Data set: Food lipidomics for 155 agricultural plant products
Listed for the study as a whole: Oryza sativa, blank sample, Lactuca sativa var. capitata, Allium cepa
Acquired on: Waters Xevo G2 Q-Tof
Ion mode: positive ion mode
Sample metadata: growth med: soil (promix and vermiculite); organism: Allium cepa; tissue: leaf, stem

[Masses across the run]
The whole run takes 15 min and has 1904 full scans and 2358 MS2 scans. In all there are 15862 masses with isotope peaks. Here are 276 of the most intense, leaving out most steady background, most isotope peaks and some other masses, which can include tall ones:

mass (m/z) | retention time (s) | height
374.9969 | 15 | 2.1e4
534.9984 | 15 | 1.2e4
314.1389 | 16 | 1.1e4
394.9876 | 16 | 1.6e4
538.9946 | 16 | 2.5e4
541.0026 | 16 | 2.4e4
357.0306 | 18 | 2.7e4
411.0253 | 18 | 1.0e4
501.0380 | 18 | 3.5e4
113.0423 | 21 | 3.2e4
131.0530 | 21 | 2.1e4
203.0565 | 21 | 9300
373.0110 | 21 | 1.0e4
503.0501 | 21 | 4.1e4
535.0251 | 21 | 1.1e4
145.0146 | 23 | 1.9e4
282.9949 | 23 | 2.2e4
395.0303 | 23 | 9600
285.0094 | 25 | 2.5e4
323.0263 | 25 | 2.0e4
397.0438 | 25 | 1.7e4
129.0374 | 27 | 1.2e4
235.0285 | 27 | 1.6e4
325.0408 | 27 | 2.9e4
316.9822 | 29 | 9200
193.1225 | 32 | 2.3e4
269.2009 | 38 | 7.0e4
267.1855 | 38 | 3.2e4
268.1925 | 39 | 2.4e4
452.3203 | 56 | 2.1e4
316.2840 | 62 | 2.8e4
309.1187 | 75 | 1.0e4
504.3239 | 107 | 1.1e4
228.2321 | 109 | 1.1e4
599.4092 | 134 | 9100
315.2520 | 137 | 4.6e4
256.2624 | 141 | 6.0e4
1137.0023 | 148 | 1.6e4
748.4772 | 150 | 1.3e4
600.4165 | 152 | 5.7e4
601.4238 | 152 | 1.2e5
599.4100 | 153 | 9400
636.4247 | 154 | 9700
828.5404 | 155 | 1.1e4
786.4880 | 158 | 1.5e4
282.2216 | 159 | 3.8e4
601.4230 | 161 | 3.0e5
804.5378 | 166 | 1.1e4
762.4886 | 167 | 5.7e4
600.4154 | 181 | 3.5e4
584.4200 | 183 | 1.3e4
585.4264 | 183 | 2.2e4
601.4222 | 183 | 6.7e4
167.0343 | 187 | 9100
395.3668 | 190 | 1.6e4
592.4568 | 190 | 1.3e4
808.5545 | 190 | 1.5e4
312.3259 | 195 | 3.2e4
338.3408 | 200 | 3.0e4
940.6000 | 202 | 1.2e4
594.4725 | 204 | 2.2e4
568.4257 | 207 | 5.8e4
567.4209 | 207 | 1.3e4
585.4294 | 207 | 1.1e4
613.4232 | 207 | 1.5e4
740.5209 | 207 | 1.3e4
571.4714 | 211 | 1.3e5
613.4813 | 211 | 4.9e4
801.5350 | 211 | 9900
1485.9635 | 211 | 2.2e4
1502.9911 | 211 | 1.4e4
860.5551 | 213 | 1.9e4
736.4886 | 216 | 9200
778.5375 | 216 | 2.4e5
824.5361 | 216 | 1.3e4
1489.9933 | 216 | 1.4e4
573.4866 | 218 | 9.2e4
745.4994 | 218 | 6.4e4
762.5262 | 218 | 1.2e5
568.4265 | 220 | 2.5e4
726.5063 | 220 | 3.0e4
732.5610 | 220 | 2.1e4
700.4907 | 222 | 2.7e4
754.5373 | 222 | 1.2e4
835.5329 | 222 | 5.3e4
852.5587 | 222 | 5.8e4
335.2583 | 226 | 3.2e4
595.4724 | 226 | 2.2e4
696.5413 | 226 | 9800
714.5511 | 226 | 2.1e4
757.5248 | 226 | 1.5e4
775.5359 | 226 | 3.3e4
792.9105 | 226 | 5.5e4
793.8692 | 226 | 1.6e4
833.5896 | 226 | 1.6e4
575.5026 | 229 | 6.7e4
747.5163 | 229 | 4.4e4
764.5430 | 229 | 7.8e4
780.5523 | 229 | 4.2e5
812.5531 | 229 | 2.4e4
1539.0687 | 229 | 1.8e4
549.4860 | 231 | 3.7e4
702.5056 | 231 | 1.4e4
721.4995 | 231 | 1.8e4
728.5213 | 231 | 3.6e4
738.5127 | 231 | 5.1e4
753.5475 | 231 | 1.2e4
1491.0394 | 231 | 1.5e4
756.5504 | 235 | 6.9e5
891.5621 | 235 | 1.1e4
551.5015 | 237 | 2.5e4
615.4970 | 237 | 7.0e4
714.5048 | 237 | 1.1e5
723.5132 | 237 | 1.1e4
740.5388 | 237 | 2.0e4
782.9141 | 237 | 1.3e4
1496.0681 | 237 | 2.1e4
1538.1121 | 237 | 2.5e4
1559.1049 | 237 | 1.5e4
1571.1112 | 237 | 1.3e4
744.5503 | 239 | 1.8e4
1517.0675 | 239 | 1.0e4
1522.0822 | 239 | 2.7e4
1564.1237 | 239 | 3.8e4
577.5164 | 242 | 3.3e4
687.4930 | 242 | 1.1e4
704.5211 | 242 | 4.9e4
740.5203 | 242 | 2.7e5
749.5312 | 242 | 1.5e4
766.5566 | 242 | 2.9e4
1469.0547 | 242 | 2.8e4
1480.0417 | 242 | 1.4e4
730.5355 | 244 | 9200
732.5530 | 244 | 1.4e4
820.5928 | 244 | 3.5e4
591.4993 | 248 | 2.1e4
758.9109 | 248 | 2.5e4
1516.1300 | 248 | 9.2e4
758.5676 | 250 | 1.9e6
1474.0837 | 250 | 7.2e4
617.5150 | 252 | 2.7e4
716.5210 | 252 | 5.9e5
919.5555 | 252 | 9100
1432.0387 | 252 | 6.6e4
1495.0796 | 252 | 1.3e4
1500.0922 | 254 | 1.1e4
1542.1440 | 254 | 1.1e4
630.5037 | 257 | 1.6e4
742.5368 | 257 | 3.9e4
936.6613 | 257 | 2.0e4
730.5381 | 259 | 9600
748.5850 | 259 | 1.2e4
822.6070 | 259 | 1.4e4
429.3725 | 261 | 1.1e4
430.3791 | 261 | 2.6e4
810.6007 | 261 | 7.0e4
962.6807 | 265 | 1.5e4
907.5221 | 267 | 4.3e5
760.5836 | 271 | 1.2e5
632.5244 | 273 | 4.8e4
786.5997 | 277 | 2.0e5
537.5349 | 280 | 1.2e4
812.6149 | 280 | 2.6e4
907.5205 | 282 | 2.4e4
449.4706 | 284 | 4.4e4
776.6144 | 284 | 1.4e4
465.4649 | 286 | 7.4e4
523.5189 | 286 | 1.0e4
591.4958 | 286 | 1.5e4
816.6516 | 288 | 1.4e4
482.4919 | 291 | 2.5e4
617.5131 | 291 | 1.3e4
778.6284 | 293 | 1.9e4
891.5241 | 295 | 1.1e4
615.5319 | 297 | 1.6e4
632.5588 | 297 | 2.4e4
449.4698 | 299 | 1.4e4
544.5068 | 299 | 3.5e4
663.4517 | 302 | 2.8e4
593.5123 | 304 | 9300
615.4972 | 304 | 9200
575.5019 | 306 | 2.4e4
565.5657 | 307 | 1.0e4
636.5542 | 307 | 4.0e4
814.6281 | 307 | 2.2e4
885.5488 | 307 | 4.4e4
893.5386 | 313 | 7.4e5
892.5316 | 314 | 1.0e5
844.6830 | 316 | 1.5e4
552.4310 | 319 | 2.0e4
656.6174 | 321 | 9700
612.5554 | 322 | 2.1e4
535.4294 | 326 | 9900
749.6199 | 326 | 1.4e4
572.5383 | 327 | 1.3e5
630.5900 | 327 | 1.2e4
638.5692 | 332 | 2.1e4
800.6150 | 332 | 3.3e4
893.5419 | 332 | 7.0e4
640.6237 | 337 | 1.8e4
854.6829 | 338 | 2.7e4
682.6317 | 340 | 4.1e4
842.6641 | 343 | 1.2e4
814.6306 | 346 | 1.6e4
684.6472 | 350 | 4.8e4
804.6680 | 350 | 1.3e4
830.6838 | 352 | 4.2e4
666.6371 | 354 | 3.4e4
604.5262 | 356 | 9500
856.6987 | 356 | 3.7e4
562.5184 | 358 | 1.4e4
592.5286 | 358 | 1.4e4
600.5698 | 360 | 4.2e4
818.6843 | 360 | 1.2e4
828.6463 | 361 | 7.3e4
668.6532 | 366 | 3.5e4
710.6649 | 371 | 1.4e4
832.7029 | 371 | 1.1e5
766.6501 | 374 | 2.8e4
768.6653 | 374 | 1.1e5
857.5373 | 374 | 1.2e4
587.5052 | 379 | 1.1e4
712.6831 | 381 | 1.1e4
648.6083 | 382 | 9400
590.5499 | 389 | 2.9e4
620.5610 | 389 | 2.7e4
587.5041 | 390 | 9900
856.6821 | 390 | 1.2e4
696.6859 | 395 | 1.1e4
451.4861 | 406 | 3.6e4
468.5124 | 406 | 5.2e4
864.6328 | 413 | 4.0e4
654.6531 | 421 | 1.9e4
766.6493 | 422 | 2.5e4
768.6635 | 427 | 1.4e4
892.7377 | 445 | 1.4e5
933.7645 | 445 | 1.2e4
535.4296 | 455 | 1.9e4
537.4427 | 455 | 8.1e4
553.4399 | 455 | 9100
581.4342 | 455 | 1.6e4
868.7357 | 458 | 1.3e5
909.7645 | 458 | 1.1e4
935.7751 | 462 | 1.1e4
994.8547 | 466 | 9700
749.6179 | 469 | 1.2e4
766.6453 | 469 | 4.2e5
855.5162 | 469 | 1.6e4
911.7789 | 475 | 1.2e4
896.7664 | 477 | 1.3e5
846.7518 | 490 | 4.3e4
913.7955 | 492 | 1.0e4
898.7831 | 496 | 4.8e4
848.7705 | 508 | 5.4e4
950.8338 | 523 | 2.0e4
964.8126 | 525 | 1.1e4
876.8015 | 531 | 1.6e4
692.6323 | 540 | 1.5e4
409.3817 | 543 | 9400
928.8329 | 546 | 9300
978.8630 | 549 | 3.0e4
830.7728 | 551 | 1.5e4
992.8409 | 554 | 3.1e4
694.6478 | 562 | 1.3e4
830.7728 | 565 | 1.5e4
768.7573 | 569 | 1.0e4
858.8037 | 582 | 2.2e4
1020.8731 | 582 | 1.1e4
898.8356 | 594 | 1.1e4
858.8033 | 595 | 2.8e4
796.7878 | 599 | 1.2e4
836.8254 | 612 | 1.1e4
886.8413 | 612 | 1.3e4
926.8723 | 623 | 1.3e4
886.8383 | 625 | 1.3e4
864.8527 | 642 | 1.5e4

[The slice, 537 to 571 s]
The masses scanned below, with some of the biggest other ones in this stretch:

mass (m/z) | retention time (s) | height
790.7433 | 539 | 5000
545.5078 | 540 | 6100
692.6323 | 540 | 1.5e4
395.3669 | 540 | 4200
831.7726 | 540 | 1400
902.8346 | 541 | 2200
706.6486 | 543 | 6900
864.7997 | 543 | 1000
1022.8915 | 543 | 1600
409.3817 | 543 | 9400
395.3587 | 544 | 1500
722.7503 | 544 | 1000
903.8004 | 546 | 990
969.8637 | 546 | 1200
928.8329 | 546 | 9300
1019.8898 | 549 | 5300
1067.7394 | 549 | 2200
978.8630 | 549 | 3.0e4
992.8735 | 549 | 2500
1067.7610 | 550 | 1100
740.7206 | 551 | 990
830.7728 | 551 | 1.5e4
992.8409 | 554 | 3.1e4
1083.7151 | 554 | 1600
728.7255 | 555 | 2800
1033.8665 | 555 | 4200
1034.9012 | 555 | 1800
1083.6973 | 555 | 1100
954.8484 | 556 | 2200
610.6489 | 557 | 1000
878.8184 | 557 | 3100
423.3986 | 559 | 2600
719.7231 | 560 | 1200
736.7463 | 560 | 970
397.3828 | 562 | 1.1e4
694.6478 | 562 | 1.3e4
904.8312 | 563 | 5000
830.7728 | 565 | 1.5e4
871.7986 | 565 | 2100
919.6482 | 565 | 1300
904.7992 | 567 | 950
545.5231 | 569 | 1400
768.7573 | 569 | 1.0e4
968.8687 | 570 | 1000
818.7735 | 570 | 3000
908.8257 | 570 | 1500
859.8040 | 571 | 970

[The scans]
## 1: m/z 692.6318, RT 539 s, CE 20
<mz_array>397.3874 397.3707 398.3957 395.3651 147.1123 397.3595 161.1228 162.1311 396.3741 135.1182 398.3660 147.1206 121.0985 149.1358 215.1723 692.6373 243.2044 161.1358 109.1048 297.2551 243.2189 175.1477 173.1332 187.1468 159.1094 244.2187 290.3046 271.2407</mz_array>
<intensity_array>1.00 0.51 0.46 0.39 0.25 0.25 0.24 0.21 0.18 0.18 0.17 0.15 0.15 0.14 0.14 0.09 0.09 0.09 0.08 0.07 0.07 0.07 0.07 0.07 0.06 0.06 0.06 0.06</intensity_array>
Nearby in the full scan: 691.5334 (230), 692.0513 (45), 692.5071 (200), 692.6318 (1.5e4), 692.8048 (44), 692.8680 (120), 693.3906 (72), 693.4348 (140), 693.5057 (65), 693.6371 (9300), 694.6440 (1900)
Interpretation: Ion formula probably C47H82NO2+. Much of the strong signal is not assigned to this ion.

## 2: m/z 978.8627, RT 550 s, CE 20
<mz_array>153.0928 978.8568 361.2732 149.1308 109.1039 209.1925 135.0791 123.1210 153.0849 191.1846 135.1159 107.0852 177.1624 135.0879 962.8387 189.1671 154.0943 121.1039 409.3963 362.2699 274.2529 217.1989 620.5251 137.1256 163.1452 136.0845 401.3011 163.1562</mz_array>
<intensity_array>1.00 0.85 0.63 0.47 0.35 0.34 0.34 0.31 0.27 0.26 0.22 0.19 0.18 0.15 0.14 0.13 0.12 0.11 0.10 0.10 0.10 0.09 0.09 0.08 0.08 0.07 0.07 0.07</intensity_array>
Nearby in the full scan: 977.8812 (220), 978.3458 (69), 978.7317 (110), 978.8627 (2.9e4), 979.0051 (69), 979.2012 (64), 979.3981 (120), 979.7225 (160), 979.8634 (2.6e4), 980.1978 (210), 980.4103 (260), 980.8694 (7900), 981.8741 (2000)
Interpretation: Fragments with one fitting formula: 163.1562 C6H19N4O+.

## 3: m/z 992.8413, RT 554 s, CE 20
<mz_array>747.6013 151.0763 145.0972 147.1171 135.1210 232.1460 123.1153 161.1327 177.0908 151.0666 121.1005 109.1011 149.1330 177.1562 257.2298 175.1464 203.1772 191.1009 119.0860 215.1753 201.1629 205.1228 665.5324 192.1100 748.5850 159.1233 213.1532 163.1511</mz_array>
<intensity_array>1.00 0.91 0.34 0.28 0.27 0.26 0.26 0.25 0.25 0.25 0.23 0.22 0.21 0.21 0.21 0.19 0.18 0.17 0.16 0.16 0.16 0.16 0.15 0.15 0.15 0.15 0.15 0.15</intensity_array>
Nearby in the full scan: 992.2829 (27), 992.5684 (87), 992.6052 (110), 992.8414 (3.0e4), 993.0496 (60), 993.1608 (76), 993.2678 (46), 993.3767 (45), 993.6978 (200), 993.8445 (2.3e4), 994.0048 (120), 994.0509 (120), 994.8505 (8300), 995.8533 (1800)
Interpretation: Fragments with one fitting formula: 161.1327 C12H17+, 159.1233 C6H15N4O+, 149.1330 C11H17+, 147.1171 C11H15+, 119.0860 C9H11+, 109.1011 C8H13+.

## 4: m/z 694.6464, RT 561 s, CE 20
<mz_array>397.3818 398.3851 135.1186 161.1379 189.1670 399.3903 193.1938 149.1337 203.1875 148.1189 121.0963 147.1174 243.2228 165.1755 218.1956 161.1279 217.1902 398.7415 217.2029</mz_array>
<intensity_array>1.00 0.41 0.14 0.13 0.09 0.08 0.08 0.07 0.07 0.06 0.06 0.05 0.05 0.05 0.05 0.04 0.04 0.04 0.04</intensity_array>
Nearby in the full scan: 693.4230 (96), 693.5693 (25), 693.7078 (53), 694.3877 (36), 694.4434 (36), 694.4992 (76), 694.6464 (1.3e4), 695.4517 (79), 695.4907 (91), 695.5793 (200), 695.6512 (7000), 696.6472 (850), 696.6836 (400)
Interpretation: Likely SE 29:1/18:2, CCCCCC=CCC=CCCCCCCCC(=O)OC1CCC2(C)C(=CCC3C2CCC2(C)C(C(C)CCC(CC)C(C)C)CCC32)C1 or a close isomer (C47H80O2, [M+NH4]+). (p = 0.75). Class: Steroids and steroid derivatives.
Possible structures for C47H80O2 [M+NH4]+ (probability):
  SE 29:1/18:2, CCCCCC=CCC=CCCCCCCCC(=O)OC1CCC2(C)C(=CCC3C2CCC2(C)C(C(C)CCC(CC)C(C)C)CCC32)C1 0.20
  CCCCCCC=CC=CCCCCCCCC(=O)OC1CCC2(C)C(=CCC3C2CCC2(C)C(C(C)CCC(CC)C(C)C)CCC32)C1 0.13
  CC=C(CCC(C)C1CCC2C3CC=C4CC(OC(=O)CCCCCCCC=CCCCCCCCC)CCC4(C)C3CCC12C)C(C)C 0.09
  CCCCCCCCCC=CCCCCCCCC(=O)OC1CCC2(C)C(=CCC3C2CCC2(C)C(C(C)C=CC(C)C(C)C)CCC32)C1 0.06
  CCCCCCC=CCCCCCCCCCC(=O)OC1CCC2(C)C(=CCC3C2CCC2(C)C(C(C)C=CC(CC)C(C)C)CCC32)C1 0.05
  none of these 0.47
Peak assignments:
  147.1174 C11H15+
  149.1337 C11H17+
  193.1938 C14H25+
  397.3818 C29H49+

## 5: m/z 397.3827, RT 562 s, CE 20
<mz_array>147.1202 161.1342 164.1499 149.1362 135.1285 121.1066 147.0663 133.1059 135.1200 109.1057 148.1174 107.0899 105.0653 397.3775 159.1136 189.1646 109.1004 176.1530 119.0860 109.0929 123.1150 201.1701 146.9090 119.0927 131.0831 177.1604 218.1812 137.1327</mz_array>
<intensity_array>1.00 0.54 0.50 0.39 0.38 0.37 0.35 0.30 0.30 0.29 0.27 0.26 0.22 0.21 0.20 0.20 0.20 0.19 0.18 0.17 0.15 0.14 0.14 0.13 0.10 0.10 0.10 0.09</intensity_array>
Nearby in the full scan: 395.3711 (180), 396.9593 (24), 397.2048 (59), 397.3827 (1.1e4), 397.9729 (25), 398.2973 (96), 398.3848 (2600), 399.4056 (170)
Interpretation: Ion formula probably C29H49+. May be an in-source fragment. Much of the strong signal is not assigned to this ion.

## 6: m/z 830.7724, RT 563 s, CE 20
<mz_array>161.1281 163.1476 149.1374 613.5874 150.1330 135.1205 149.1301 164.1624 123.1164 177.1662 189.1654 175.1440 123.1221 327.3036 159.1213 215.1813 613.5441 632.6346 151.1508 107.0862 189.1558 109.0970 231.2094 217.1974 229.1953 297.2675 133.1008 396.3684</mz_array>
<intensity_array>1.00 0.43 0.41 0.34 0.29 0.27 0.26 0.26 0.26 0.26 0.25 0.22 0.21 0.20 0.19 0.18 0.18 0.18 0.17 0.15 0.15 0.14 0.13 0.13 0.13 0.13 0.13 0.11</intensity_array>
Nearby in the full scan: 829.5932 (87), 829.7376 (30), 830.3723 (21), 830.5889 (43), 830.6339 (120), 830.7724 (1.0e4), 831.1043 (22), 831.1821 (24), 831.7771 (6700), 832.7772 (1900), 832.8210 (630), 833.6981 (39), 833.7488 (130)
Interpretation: Ion formula probably C57H100NO2+. A better scan would help confirm this. Much of the strong signal is not assigned to this ion.

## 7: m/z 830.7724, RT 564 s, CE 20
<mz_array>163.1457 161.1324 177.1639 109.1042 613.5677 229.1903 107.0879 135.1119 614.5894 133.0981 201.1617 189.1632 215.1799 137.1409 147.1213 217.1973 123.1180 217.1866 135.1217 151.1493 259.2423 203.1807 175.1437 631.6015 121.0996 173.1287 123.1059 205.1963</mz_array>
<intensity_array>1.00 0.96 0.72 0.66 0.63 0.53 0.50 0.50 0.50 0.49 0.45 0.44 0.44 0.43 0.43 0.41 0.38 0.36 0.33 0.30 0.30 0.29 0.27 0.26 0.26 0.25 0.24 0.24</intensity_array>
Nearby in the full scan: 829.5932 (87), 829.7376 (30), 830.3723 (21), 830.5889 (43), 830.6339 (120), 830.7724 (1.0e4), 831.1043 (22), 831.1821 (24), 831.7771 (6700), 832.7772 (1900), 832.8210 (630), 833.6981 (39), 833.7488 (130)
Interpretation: Ion formula probably C57H100NO2+. A better scan would help confirm this. Much of the strong signal is not assigned to this ion.

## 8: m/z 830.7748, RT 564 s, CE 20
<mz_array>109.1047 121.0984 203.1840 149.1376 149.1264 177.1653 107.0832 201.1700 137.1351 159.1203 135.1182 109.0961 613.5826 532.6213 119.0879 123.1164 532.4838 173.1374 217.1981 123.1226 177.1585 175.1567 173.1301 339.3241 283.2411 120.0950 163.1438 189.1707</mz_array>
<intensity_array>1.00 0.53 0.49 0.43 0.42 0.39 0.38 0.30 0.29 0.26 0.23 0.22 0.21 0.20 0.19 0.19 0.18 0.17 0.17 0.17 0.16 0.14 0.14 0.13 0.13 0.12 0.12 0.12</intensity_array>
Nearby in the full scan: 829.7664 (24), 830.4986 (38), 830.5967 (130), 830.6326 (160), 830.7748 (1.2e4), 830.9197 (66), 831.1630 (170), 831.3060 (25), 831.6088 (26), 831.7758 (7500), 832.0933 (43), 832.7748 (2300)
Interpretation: Ion formula probably C57H100NO2+. A better scan would help confirm this. Much of the strong signal is not assigned to this ion.

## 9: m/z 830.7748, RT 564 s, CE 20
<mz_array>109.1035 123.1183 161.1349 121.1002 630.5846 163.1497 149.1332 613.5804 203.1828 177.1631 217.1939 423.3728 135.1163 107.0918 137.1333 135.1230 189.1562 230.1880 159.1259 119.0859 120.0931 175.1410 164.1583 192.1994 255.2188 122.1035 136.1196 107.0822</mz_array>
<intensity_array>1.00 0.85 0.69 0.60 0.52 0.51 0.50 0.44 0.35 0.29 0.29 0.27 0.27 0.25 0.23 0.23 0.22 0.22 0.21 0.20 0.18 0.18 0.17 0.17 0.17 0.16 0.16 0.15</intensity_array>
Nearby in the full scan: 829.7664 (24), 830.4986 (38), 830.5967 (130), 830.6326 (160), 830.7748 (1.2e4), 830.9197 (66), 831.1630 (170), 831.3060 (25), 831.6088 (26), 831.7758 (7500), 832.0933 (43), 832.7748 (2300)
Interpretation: Ion formula probably C57H100NO2+. A better scan would help confirm this. Much of the strong signal is not assigned to this ion.

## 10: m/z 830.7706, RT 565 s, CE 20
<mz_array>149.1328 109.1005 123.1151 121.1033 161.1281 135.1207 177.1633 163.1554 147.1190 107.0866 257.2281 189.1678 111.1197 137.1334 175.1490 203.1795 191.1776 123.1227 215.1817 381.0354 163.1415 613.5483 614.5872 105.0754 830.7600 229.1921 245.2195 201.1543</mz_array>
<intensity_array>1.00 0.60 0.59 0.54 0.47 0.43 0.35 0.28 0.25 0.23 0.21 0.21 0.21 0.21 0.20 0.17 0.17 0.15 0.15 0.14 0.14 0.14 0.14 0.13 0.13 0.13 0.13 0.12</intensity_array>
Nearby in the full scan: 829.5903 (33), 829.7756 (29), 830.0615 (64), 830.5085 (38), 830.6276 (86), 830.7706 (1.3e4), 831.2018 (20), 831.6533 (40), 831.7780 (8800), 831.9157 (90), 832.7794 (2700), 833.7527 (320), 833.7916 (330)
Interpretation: Ion formula probably C57H100NO2+. A better scan would help confirm this. Much of the strong signal is not assigned to this ion.

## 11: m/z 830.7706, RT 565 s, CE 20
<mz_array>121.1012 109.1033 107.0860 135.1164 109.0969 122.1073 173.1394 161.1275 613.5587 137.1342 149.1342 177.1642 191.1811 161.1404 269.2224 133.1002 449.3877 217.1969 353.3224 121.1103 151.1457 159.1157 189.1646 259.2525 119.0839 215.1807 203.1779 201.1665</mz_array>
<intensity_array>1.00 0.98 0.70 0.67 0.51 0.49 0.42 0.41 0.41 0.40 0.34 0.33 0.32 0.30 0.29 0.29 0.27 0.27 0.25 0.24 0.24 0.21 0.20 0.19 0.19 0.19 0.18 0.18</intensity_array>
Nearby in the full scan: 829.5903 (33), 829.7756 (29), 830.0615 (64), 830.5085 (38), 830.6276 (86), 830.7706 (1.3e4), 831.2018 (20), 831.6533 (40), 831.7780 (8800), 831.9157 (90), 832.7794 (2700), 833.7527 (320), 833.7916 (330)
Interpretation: Ion formula probably C57H100NO2+. A better scan would help confirm this.

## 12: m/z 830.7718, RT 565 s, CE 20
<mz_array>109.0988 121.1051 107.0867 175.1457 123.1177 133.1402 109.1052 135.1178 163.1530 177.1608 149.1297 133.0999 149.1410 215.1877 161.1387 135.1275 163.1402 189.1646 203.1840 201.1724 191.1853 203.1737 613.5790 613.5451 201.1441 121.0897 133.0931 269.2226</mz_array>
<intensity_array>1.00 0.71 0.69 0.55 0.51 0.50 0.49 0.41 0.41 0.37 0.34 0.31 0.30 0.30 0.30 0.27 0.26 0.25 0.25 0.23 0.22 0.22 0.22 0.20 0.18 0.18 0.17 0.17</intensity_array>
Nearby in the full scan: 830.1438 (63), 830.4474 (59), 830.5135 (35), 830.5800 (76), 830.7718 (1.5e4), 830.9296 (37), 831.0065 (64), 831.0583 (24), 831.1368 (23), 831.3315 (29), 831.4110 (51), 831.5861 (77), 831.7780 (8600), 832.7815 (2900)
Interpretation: Ion formula probably C57H100NO2+. A better scan would help confirm this. Much of the strong signal is not assigned to this ion.

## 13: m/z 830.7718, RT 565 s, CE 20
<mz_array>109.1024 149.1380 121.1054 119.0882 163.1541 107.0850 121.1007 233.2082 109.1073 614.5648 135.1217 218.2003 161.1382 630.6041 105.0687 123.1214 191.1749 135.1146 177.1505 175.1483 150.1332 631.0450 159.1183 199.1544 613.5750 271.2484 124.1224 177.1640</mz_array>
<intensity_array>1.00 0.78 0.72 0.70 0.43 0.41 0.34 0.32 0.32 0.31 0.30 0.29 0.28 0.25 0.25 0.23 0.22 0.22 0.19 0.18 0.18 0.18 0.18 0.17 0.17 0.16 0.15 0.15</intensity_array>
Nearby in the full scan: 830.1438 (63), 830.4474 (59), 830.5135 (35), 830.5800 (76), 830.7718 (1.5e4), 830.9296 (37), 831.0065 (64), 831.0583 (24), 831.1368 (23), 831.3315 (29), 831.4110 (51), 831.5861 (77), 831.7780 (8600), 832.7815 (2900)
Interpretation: Ion formula probably C57H100NO2+. A better scan would help confirm this. Much of the strong signal is not assigned to this ion.

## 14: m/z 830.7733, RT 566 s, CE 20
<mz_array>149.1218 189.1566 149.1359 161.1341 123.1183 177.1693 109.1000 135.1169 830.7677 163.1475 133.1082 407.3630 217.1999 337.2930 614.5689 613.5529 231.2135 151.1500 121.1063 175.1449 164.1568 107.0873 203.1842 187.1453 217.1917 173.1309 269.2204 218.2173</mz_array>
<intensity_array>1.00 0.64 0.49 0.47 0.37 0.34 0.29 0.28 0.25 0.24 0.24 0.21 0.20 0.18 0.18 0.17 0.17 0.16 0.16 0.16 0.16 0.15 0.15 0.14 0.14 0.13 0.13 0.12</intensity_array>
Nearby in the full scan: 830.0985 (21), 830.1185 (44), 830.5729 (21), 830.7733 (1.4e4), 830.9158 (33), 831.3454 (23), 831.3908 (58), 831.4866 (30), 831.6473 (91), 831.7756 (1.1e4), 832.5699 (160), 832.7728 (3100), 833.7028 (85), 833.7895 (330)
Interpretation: Ion formula probably C57H100NO2+. A better scan would help confirm this. Much of the strong signal is not assigned to this ion.

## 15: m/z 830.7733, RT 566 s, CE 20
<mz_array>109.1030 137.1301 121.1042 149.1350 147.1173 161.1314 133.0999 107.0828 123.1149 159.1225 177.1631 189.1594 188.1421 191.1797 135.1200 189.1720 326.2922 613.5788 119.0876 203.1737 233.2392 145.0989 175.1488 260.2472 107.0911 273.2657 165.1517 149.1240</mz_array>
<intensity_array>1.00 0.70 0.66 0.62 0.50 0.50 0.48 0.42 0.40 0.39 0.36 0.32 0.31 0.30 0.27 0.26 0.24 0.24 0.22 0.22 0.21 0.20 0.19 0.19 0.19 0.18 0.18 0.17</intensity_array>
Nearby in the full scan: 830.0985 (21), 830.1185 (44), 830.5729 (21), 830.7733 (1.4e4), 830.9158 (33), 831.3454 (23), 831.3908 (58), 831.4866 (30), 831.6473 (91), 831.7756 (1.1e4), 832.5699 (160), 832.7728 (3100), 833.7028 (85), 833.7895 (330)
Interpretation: Ion formula probably C57H100NO2+. A better scan would help confirm this. Much of the strong signal is not assigned to this ion.

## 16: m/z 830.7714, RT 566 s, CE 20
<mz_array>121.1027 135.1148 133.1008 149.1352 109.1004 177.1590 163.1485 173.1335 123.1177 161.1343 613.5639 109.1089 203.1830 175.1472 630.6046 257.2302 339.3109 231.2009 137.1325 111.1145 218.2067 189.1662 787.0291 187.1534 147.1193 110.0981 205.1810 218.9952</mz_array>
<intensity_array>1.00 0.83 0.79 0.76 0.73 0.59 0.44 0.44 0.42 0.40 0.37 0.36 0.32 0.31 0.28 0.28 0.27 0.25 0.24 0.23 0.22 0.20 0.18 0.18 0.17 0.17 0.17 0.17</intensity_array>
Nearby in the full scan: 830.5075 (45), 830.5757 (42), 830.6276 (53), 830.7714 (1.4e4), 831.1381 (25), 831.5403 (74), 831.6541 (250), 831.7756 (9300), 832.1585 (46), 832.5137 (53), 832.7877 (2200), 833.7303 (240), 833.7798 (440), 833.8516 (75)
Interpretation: Ion formula probably C57H100NO2+. A better scan would help confirm this. Much of the strong signal is not assigned to this ion.

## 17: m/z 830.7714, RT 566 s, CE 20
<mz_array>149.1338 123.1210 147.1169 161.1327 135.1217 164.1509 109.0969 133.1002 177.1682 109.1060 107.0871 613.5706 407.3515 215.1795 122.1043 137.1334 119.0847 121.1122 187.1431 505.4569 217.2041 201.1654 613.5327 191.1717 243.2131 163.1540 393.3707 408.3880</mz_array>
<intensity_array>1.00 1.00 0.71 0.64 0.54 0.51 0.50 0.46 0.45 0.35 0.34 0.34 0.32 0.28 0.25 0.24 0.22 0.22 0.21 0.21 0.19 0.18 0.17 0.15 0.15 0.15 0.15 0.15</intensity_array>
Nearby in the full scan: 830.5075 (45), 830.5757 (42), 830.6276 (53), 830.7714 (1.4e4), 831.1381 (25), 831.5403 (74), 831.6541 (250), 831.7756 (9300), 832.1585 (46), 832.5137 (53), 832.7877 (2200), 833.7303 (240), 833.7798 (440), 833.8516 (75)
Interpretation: Ion formula probably C57H100NO2+. A better scan would help confirm this.

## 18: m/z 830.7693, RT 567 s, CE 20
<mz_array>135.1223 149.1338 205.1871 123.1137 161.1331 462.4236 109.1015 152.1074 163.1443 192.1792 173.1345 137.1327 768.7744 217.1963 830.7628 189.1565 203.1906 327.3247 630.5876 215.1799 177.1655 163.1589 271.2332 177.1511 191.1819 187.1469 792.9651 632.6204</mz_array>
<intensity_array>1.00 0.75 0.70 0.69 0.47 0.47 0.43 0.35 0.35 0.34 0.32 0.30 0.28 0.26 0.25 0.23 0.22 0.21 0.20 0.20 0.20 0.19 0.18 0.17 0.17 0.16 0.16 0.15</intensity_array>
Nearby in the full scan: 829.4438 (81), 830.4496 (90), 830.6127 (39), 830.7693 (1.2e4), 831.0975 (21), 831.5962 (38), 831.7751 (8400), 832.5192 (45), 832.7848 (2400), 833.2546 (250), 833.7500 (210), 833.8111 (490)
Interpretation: Ion formula probably C57H100NO2+. A better scan would help confirm this. Much of the strong signal is not assigned to this ion.

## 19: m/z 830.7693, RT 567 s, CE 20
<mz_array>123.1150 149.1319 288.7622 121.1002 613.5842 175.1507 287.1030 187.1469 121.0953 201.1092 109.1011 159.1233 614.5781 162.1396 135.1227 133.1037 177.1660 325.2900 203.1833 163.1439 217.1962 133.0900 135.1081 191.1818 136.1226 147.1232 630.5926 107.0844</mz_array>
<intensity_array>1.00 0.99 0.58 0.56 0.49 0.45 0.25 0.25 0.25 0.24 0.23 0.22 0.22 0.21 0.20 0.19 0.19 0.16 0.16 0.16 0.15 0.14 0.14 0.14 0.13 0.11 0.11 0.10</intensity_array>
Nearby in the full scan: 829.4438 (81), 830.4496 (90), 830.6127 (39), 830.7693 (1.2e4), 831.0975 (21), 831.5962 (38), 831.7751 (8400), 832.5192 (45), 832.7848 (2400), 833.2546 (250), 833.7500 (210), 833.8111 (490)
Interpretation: Ion formula probably C57H100NO2+. A better scan would help confirm this. Much of the strong signal is not assigned to this ion.

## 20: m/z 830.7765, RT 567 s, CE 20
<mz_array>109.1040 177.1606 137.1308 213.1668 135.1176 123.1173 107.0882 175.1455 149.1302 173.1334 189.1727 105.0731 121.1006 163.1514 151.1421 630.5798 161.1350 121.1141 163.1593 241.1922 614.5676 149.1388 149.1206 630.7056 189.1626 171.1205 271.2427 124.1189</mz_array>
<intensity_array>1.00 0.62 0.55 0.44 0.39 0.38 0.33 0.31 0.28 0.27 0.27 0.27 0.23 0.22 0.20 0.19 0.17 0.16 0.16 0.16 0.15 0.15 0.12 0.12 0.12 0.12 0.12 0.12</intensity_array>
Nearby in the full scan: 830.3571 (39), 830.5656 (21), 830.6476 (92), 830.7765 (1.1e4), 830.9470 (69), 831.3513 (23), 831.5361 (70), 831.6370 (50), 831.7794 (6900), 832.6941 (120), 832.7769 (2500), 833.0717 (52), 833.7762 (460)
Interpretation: Ion formula probably C57H100NO2+. A better scan would help confirm this. Much of the strong signal is not assigned to this ion.

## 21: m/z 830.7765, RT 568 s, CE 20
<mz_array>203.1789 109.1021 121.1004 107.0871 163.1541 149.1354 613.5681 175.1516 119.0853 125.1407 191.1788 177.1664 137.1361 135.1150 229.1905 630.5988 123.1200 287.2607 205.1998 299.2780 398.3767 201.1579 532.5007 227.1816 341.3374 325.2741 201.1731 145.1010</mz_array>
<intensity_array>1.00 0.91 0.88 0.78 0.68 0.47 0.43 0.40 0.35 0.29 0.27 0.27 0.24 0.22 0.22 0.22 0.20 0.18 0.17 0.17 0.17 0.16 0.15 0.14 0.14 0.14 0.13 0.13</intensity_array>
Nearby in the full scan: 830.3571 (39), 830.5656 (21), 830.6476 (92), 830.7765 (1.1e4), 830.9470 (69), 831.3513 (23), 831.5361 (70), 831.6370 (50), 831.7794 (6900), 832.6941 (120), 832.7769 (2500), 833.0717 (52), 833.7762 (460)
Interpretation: Ion formula probably C57H100NO2+. A better scan would help confirm this. (p = 0.72).
Peak assignments:
  109.1021 C8H13+
  119.0853 C9H11+
  121.1004 C9H13+
  145.1010 C11H13+
  191.1788 C14H23+
  203.1789 C15H23+
  398.3767 C28H48N+
  613.5681 C45H73+
  630.5988 C45H76N+

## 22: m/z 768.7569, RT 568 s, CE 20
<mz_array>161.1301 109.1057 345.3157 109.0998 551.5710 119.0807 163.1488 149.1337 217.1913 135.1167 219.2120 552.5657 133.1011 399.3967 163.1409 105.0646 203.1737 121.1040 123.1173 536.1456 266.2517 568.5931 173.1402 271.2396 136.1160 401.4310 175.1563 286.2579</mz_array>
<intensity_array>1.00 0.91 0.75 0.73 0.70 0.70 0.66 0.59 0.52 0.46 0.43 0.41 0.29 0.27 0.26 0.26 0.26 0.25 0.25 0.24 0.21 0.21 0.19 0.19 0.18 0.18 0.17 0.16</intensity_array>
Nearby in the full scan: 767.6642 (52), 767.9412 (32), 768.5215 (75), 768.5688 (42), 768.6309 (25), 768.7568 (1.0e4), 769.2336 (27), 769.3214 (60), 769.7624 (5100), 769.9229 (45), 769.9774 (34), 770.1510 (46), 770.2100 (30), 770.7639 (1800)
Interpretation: Fragments with one fitting formula: 163.1488 C12H19+, 149.1337 C11H17+, 135.1167 C10H15+, 133.1011 C10H13+, 123.1173 C9H15+, 119.0807 C4H11N2O2+, 105.0646 C3H9N2O2+.

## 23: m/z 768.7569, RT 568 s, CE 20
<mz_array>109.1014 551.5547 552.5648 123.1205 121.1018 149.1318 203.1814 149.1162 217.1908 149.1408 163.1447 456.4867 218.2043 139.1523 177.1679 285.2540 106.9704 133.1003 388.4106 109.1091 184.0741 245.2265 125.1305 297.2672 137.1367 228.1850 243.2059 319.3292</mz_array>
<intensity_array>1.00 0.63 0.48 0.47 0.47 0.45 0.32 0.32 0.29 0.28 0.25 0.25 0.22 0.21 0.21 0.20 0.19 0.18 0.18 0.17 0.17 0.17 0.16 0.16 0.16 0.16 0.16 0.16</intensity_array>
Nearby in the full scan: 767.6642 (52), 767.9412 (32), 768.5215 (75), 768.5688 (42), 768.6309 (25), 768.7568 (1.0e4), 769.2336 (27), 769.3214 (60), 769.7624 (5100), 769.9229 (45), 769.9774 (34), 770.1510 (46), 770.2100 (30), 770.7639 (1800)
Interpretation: Ion formula probably C52H98NO2+.

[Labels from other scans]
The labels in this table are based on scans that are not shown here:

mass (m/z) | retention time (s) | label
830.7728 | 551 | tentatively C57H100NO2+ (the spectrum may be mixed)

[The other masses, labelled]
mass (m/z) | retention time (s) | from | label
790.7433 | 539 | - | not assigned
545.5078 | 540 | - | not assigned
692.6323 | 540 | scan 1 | tentatively C47H82NO2+ (the spectrum may be mixed)
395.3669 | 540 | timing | probably an in-source fragment of the molecule that gives 692.6323 (tentatively C47H82NO2+)
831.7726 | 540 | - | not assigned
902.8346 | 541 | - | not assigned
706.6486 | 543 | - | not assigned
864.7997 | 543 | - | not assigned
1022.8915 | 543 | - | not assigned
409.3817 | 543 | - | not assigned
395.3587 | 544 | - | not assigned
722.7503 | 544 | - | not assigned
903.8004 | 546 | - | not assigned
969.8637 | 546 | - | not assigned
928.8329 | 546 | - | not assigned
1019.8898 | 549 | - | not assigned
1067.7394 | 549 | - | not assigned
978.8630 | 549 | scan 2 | not assigned
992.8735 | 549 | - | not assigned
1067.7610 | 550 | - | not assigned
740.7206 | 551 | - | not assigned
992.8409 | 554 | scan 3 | not assigned
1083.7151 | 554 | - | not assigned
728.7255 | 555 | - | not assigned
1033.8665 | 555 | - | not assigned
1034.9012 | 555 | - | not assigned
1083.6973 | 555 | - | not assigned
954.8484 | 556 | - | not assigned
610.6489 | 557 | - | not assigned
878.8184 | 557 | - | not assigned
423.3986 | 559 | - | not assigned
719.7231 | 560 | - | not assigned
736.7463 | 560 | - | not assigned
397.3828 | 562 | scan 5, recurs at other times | tentatively C29H49+ (the spectrum may be mixed) (perhaps background, or a peak's tail)
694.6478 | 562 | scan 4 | likely SE 29:1/18:2 or an isomer, C47H80O2 [M+NH4]+
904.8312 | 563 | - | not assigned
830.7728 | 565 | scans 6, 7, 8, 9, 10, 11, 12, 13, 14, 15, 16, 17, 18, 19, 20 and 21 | tentatively C57H100NO2+ (the spectrum may be mixed)
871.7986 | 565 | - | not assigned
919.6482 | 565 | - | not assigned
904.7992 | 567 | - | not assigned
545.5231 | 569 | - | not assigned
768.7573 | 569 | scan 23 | tentatively C52H98NO2+
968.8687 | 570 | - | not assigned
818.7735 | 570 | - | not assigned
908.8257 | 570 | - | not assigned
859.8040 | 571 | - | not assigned